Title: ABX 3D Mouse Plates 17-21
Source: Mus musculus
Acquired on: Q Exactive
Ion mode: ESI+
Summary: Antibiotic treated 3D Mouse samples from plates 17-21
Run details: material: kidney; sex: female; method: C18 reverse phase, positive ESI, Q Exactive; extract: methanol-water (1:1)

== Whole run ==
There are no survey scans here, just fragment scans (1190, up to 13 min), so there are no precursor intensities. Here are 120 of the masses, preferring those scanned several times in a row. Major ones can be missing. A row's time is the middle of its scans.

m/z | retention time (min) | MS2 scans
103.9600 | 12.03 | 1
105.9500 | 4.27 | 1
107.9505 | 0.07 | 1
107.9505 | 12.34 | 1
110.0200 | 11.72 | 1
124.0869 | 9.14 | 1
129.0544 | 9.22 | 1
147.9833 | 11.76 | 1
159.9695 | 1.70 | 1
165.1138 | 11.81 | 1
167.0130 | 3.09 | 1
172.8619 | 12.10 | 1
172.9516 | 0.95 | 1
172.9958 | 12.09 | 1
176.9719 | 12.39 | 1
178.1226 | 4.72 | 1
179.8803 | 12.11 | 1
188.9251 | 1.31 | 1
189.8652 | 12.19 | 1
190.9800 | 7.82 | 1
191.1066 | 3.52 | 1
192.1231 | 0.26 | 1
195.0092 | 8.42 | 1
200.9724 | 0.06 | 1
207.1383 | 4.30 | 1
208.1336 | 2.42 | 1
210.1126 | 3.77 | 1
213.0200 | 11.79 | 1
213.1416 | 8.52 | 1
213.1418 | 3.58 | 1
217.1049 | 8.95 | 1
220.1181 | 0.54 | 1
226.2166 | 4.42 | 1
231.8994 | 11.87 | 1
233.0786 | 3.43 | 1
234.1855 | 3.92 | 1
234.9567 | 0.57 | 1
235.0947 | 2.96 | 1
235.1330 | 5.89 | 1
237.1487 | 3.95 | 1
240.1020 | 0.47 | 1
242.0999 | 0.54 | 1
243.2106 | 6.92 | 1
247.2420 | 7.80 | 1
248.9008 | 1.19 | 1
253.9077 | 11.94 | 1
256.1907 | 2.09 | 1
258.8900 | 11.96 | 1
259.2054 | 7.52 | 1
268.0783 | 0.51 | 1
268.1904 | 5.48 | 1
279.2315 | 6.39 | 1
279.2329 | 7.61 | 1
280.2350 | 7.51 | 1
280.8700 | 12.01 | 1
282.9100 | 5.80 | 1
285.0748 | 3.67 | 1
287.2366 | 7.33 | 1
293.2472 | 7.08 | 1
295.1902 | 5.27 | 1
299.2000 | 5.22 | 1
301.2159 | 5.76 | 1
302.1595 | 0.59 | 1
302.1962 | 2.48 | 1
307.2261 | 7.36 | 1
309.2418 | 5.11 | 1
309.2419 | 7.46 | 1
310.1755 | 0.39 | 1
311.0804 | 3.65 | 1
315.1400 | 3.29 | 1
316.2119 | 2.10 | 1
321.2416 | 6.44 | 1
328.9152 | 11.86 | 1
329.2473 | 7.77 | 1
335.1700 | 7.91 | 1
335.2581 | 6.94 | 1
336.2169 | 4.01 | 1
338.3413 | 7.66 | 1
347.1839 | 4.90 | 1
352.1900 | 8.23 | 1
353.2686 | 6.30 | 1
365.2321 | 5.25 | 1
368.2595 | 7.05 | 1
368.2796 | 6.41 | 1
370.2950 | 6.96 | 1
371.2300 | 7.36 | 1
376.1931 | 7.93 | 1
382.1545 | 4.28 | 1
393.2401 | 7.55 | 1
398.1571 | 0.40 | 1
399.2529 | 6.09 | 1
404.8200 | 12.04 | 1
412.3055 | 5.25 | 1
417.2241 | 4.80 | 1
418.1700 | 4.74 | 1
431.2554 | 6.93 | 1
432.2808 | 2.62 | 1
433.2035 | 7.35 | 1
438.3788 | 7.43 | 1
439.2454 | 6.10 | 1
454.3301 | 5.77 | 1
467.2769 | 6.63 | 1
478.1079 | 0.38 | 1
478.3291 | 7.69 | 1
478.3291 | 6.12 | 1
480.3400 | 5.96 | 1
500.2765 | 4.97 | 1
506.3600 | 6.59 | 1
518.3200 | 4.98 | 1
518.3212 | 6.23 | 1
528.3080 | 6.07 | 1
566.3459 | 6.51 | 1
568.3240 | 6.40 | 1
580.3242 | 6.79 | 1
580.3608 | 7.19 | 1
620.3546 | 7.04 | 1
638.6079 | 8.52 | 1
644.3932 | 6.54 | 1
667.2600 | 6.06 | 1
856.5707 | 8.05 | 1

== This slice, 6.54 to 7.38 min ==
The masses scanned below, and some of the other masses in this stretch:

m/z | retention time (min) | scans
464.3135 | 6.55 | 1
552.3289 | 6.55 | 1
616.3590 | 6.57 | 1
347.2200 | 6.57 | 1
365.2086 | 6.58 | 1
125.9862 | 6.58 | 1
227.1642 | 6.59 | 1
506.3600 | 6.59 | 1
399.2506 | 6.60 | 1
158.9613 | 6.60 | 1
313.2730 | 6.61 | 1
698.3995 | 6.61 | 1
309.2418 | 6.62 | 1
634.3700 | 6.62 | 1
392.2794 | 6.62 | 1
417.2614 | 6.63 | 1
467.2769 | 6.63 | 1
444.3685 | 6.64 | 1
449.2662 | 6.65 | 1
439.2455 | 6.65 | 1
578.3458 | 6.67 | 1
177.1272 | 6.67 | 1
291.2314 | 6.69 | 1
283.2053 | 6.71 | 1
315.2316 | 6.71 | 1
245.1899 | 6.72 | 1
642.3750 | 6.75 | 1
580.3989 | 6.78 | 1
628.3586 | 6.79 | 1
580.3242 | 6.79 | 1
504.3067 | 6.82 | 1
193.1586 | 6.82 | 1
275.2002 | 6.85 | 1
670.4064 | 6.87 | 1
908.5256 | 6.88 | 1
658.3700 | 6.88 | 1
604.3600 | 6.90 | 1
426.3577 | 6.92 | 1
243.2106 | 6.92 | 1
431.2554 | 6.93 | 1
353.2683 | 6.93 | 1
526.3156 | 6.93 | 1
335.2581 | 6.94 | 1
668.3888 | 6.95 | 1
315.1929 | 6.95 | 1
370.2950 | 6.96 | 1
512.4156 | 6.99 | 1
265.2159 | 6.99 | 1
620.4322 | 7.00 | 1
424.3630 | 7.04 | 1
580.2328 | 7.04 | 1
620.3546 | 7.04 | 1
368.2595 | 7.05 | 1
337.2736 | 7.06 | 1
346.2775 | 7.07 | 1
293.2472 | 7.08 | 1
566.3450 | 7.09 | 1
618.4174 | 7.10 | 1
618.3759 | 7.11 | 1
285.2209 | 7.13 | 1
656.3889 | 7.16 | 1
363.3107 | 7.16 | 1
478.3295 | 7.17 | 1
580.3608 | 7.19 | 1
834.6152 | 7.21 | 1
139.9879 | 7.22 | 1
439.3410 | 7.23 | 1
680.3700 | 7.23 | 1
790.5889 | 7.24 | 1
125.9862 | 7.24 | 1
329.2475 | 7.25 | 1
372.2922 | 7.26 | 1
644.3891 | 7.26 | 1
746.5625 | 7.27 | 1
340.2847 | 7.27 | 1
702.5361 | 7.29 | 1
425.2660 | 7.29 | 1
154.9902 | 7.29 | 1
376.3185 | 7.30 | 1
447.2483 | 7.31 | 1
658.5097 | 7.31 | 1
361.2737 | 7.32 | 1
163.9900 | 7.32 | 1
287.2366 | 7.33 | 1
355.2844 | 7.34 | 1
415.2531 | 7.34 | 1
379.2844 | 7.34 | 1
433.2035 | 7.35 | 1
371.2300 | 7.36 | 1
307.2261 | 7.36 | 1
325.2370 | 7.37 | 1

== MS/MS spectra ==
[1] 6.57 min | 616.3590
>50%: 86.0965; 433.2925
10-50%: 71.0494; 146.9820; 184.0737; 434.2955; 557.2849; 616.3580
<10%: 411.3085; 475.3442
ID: Neutral losses: C3H9N to 557.2849. Tentatively the lipid PC 21:1;O (C29H56NO9P, [M+Na]+).

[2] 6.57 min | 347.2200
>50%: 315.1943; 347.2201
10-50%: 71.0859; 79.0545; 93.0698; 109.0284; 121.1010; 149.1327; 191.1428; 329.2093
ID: Neutral losses: H2O to 329.2093, CH4O to 315.1943. By mass alone: 149.1327 C11H17+, 109.0284 C6H5O2+, 93.0698 C7H9+, 79.0545 C6H7+, 71.0859 C5H11+. Candidate ion formulas, none certain: C19H32NaO4+, score 0.12. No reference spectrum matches.

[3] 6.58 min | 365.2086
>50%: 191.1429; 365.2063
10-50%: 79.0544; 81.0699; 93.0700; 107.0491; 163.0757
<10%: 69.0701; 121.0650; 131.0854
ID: Ion formula probably C19H29N2O5+.

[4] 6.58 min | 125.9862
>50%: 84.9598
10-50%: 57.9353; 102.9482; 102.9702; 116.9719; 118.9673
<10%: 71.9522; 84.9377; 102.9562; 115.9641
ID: Reads as inorganic or metal-containing ion.

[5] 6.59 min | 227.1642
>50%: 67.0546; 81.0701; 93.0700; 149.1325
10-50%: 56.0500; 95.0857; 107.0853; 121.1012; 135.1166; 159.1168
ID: C13H23O3+; most likely C13H22O3 as [M+H]+. No structure assigned.

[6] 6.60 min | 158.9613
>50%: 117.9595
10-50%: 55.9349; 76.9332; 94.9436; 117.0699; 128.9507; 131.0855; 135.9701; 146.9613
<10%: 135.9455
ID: Reads as salt cluster ion.

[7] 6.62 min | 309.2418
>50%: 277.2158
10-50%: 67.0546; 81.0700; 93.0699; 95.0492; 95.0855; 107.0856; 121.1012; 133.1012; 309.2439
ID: Neutral losses: CH4O to 277.2158. Likely the lipid FA 18:3;O methyl ester (C19H32O3, [M+H]+).

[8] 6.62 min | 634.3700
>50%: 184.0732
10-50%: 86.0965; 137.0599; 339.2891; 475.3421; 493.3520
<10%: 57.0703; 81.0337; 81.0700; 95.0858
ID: Neutral losses: C2H8NO4P to 493.3520. By mass alone: 95.0858 C7H11+, 86.0965 C5H12N+, 81.0700 C6H9+, 81.0337 C5H5O+, 57.0703 C4H9+. Candidate ion formulas, none certain: C31H57NO10P+, score 0.21. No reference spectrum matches.

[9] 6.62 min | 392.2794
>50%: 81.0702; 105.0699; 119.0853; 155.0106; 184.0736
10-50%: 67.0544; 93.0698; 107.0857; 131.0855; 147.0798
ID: By mass alone: 119.0853 C9H11+, 105.0699 C8H9+, 93.0698 C7H9+, 81.0702 C6H9+, 67.0544 C5H7+. No confident formula. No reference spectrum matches.

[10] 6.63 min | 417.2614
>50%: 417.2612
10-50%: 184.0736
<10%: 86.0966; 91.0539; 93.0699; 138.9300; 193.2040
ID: By mass alone: 93.0699 C7H9+, 91.0539 C7H7+, 86.0966 C5H12N+. Often a marker: 91.0539 (benzyl or tropylium); isomers are possible. No confident formula. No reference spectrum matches.

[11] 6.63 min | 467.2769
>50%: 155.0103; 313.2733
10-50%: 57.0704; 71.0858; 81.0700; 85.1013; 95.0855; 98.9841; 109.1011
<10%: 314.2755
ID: Ion formula probably C22H44O8P+.

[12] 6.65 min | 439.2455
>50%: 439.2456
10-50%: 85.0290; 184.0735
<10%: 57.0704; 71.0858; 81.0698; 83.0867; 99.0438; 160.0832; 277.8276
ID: By mass alone: 85.0290 C4H5O2+, 81.0698 C6H9+, 71.0858 C5H11+, 57.0704 C4H9+. Candidate ion formulas, none certain: C20H40O8P+, score 0.40; C25H36NaO5+, score 0.10. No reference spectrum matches.

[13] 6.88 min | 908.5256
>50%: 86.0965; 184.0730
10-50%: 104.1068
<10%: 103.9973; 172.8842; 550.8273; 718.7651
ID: By mass alone: 104.1068 C5H14NO+, 86.0965 C5H12N+. No confident formula. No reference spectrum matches.

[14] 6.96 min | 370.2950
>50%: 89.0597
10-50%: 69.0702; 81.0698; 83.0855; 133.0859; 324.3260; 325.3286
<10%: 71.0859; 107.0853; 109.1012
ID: Ion formula probably C21H40NO4+.

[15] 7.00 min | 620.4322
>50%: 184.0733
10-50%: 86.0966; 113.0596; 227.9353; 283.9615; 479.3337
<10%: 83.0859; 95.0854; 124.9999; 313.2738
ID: By mass alone: 113.0596 C6H9O2+, 86.0966 C5H12N+, 83.0859 C6H11+. No confident formula. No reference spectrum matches.

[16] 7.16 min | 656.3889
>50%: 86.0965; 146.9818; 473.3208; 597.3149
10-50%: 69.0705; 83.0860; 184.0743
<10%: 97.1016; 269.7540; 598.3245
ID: Neutral losses: C3H9N to 597.3149. Tentatively the lipid PC 24:2;O (C32H60NO9P, [M+Na]+).

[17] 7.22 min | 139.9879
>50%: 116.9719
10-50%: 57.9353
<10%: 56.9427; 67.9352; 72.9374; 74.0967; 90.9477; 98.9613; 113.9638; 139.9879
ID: Reads as inorganic or metal-containing ion. A better scan would help confirm this.

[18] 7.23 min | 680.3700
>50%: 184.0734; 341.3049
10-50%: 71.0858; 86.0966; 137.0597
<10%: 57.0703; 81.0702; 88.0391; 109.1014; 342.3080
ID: By mass alone: 88.0391 C3H6NO2+, 86.0966 C5H12N+, 81.0702 C6H9+, 71.0858 C5H11+, 57.0703 C4H9+. No confident formula. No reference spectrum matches.

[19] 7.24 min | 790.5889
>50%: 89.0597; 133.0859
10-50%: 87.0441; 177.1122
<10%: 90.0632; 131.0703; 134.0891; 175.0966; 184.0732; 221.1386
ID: Ion formula probably C39H84NO14+.
Candidates for C39H80O14 [M+NH4]+, with the chance of each: 0.47 CCCCCCCCCCCCCOCCOCCOCCOCCOCCOCCOCCOCCOCCOCCOCCOCCOCCO | 0.53 other

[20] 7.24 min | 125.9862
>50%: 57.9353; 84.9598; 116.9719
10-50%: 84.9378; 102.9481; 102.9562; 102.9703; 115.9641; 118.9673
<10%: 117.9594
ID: Reads as inorganic or metal-containing ion.

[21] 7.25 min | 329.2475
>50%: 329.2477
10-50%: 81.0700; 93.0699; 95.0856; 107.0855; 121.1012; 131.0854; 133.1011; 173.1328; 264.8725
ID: Composition C22H33O2+; not identified further.

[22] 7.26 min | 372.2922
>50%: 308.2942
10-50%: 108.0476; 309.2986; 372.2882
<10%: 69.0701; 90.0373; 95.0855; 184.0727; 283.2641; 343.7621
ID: Candidate ion formulas, none certain: C21H42NO2S+, score 0.77. If right, neutral C21H41NO2S, [M+H]+. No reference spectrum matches.

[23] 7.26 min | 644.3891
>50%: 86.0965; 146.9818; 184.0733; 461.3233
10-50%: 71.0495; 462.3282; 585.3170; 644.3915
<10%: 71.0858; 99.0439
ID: Neutral losses: C3H9N to 585.3170. Composition C31H60NNaO9P+; not identified further.

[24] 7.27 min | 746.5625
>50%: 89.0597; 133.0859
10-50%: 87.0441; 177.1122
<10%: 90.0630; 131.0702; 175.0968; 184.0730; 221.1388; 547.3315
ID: Ion formula probably C37H80NO13+. Class: Organooxygen compounds.
Candidates for C37H76O13 [M+NH4]+, with the chance of each: 0.16 CCCCCCCCCCCCCOCCOCCOCCOCCOCCOCCOCCOCCOCCOCCOCCOCCO | 0.06 CCCCCCCCCCCC(C)OCCOCCOCCOCCOCCOCCOCCOCCOCCOCCOCCOCCO (in silico) | 0.78 other

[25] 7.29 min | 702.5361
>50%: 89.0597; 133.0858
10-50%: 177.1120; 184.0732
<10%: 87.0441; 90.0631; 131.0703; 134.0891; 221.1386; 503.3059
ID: C35H76NO12+; most likely C35H72O12 as [M+NH4]+. No structure assigned. Class: Organooxygen compounds.
Candidates for C35H72O12 [M+NH4]+, with the chance of each: 0.46 CCCCCCCCCCCCCOCCOCCOCCOCCOCCOCCOCCOCCOCCOCCOCCO | 0.04 CC(C)CCCCCCCCCCOCCOCCOCCOCCOCCOCCOCCOCCOCCOCCOCCO | 0.50 other

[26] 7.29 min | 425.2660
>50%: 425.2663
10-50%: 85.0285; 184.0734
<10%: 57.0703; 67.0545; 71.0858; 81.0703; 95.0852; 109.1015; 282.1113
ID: By mass alone: 85.0285 C4H5O2+, 81.0703 C6H9+, 71.0858 C5H11+, 67.0545 C5H7+, 57.0703 C4H9+. Candidate ion formulas, none certain: C25H38NaO4+, score 0.17. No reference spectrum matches.

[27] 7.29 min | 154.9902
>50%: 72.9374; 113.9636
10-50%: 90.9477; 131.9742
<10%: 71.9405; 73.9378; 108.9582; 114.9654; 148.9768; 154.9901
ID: Reads as inorganic or metal-containing ion.

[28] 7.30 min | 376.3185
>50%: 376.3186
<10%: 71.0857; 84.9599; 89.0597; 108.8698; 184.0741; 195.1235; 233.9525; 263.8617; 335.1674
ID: By mass alone: 89.0597 C4H9O2+, 71.0857 C5H11+. Often a marker: 89.0597 (polyethylene glycol unit); isomers are possible. No confident formula. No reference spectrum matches.

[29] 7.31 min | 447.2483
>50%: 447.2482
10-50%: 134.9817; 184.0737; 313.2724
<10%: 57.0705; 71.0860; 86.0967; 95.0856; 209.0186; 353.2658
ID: By mass alone: 95.0856 C7H11+, 86.0967 C5H12N+, 71.0860 C5H11+, 57.0705 C4H9+. No confident formula. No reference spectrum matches.

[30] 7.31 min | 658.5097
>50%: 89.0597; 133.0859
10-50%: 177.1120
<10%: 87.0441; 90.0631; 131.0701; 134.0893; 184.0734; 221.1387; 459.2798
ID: C33H72NO11+; most likely C33H68O11 as [M+NH4]+. No structure assigned. Class: Organooxygen compounds.
Candidates for C33H68O11 [M+NH4]+, with the chance of each: 0.23 C13-Alcohol-10-ethoxylate, CCCCCCCCCCCCCOCCOCCOCCOCCOCCOCCOCCOCCOCCOCCO | 0.20 CCCCCCCCCCCC(C)OCCOCCOCCOCCOCCOCCOCCOCCOCCOCCO | 0.05 CC(C)CCCCCCCCCCOCCOCCOCCOCCOCCOCCOCCOCCOCCOCCO | 0.52 other

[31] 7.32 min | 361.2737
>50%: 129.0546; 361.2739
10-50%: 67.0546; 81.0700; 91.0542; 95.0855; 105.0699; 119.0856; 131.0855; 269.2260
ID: Likely the lipid MG 20:4 (C23H38O4, [M+H-H2O]+).

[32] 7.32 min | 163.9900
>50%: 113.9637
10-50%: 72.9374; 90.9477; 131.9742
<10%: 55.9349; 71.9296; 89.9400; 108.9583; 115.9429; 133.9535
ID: Reads as inorganic or metal-containing ion.

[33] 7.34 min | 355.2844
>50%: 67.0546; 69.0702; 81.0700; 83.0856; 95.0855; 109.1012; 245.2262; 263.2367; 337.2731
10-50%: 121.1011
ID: Neutral losses: H2O to 337.2731. C21H39O4+; most likely C21H38O4 as [M+H]+. No structure assigned.

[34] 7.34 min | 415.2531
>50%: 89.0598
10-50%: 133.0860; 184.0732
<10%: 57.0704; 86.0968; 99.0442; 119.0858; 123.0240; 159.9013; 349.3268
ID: [M+H]+ of C18H38O10; best candidate, uncertain: Nonaethylene glycol, OCCOCCOCCOCCOCCOCCOCCOCCOCCO.
Candidates for C18H38O10 [M+H]+, with the chance of each: 0.54 Nonaethylene glycol, OCCOCCOCCOCCOCCOCCOCCOCCOCCO | 0.46 other

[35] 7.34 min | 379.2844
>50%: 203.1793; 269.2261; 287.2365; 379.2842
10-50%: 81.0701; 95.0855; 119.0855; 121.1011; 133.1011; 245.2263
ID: Comes out with scan 31, and the two masses fit one molecule, C23H38O4, as [M+H-H2O]+ there and [M+H]+ here. The ion is then C23H39O4+.

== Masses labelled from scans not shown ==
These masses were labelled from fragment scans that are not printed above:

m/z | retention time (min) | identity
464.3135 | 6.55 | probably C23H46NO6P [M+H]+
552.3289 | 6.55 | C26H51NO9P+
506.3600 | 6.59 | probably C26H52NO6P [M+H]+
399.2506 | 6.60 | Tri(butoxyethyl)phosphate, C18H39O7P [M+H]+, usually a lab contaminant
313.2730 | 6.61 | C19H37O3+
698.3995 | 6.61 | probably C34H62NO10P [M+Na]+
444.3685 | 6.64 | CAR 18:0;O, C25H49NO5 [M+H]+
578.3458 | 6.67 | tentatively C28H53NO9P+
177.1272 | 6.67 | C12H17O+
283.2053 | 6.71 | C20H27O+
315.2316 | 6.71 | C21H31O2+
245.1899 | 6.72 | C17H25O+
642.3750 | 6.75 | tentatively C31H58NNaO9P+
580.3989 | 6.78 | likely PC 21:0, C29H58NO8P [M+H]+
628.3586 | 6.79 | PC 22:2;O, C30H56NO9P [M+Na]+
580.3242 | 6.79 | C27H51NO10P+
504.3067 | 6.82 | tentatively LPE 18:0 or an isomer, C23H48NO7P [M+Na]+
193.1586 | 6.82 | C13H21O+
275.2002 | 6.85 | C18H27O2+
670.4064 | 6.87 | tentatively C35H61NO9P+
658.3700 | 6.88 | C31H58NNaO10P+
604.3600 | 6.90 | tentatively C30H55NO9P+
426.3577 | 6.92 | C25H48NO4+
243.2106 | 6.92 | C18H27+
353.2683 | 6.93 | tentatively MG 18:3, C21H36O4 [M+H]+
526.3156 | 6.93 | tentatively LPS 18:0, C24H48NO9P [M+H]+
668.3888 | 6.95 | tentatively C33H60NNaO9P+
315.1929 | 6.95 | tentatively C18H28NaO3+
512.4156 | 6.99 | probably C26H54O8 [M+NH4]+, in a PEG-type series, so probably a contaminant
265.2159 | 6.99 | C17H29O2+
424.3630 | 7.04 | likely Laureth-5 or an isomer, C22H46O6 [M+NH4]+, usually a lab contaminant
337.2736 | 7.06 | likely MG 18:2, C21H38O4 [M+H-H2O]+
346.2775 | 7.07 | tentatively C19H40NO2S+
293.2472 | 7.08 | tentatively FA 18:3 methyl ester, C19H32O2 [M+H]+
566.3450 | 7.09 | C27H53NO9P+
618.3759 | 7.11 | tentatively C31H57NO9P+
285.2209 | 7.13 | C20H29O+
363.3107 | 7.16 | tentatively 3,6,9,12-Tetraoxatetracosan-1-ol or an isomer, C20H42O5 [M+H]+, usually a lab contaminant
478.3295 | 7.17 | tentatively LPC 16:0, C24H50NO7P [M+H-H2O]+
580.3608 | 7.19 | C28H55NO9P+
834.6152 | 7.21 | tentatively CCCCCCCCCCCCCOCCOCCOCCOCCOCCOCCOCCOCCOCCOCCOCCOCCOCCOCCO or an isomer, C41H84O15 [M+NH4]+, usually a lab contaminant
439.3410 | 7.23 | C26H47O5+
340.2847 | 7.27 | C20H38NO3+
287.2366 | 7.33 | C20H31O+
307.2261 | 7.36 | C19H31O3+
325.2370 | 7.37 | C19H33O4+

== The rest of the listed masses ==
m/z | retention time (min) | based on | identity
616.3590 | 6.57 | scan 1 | tentatively PC 21:1;O, C29H56NO9P [M+Na]+
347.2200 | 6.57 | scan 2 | unknown
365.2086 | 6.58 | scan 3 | tentatively C19H29N2O5+
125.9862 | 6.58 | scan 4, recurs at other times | probably an inorganic or metal-containing ion (perhaps background, or a peak's tail)
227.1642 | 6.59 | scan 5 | probably C13H22O3 [M+H]+
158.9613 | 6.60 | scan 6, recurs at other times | probably a salt cluster ion (perhaps background, or a peak's tail)
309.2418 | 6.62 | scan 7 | likely FA 18:3;O methyl ester, C19H32O3 [M+H]+
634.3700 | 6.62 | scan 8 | unknown
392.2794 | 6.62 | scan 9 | unknown
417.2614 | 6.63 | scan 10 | unknown
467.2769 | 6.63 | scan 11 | tentatively C22H44O8P+
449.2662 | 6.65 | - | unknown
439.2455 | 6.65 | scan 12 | unknown
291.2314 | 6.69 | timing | probably [M+H-H2O]+ of the molecule that gives 309.2418 (likely FA 18:3;O methyl ester)
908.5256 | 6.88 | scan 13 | unknown
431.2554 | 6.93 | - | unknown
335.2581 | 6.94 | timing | probably [M+H-H2O]+ of the molecule that gives 353.2683 (tentatively MG 18:3)
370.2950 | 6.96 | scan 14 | tentatively C21H40NO4+
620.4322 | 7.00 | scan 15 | unknown
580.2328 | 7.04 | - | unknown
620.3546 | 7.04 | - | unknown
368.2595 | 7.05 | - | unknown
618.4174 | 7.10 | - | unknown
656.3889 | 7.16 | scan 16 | tentatively PC 24:2;O, C32H60NO9P [M+Na]+
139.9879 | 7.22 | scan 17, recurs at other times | probably an inorganic or metal-containing ion (perhaps background, or a peak's tail)
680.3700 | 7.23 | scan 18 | unknown
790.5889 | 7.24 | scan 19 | tentatively C39H84NO14+
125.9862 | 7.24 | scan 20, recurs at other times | probably an inorganic or metal-containing ion (perhaps background, or a peak's tail)
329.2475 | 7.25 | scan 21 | C22H33O2+
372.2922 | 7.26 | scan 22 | unknown
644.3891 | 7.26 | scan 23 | C31H60NNaO9P+
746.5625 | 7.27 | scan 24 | tentatively C37H80NO13+
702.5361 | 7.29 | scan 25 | probably C35H72O12 [M+NH4]+
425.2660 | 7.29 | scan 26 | unknown
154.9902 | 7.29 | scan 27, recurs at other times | probably an inorganic or metal-containing ion (perhaps background, or a peak's tail)
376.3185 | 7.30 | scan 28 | unknown
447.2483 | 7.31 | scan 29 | unknown
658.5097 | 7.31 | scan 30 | probably C33H68O11 [M+NH4]+
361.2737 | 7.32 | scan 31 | likely MG 20:4, C23H38O4 [M+H-H2O]+
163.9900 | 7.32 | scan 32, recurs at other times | probably an inorganic or metal-containing ion (perhaps background, or a peak's tail)
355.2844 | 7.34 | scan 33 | probably C21H38O4 [M+H]+
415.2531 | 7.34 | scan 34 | tentatively Nonaethylene glycol, C18H38O10 [M+H]+, usually a lab contaminant
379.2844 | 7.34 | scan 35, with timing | probably [M+H]+ of the molecule that gives 361.2737 (likely MG 20:4)
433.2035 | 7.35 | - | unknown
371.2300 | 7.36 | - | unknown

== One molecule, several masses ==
- At 6.62 min, 2 masses probably come from one molecule, likely FA 18:3;O methyl ester (C19H32O3): 309.2418 [M+H]+ and 291.2314 [M+H-H2O]+.
- At 6.93 min, 2 masses probably come from one molecule, tentatively MG 18:3 (C21H36O4): 353.2683 [M+H]+ and 335.2581 [M+H-H2O]+.
- At 7.32 min, 2 masses probably come from one molecule, likely MG 20:4 (C23H38O4): 361.2737 [M+H-H2O]+ and 379.2844 [M+H]+.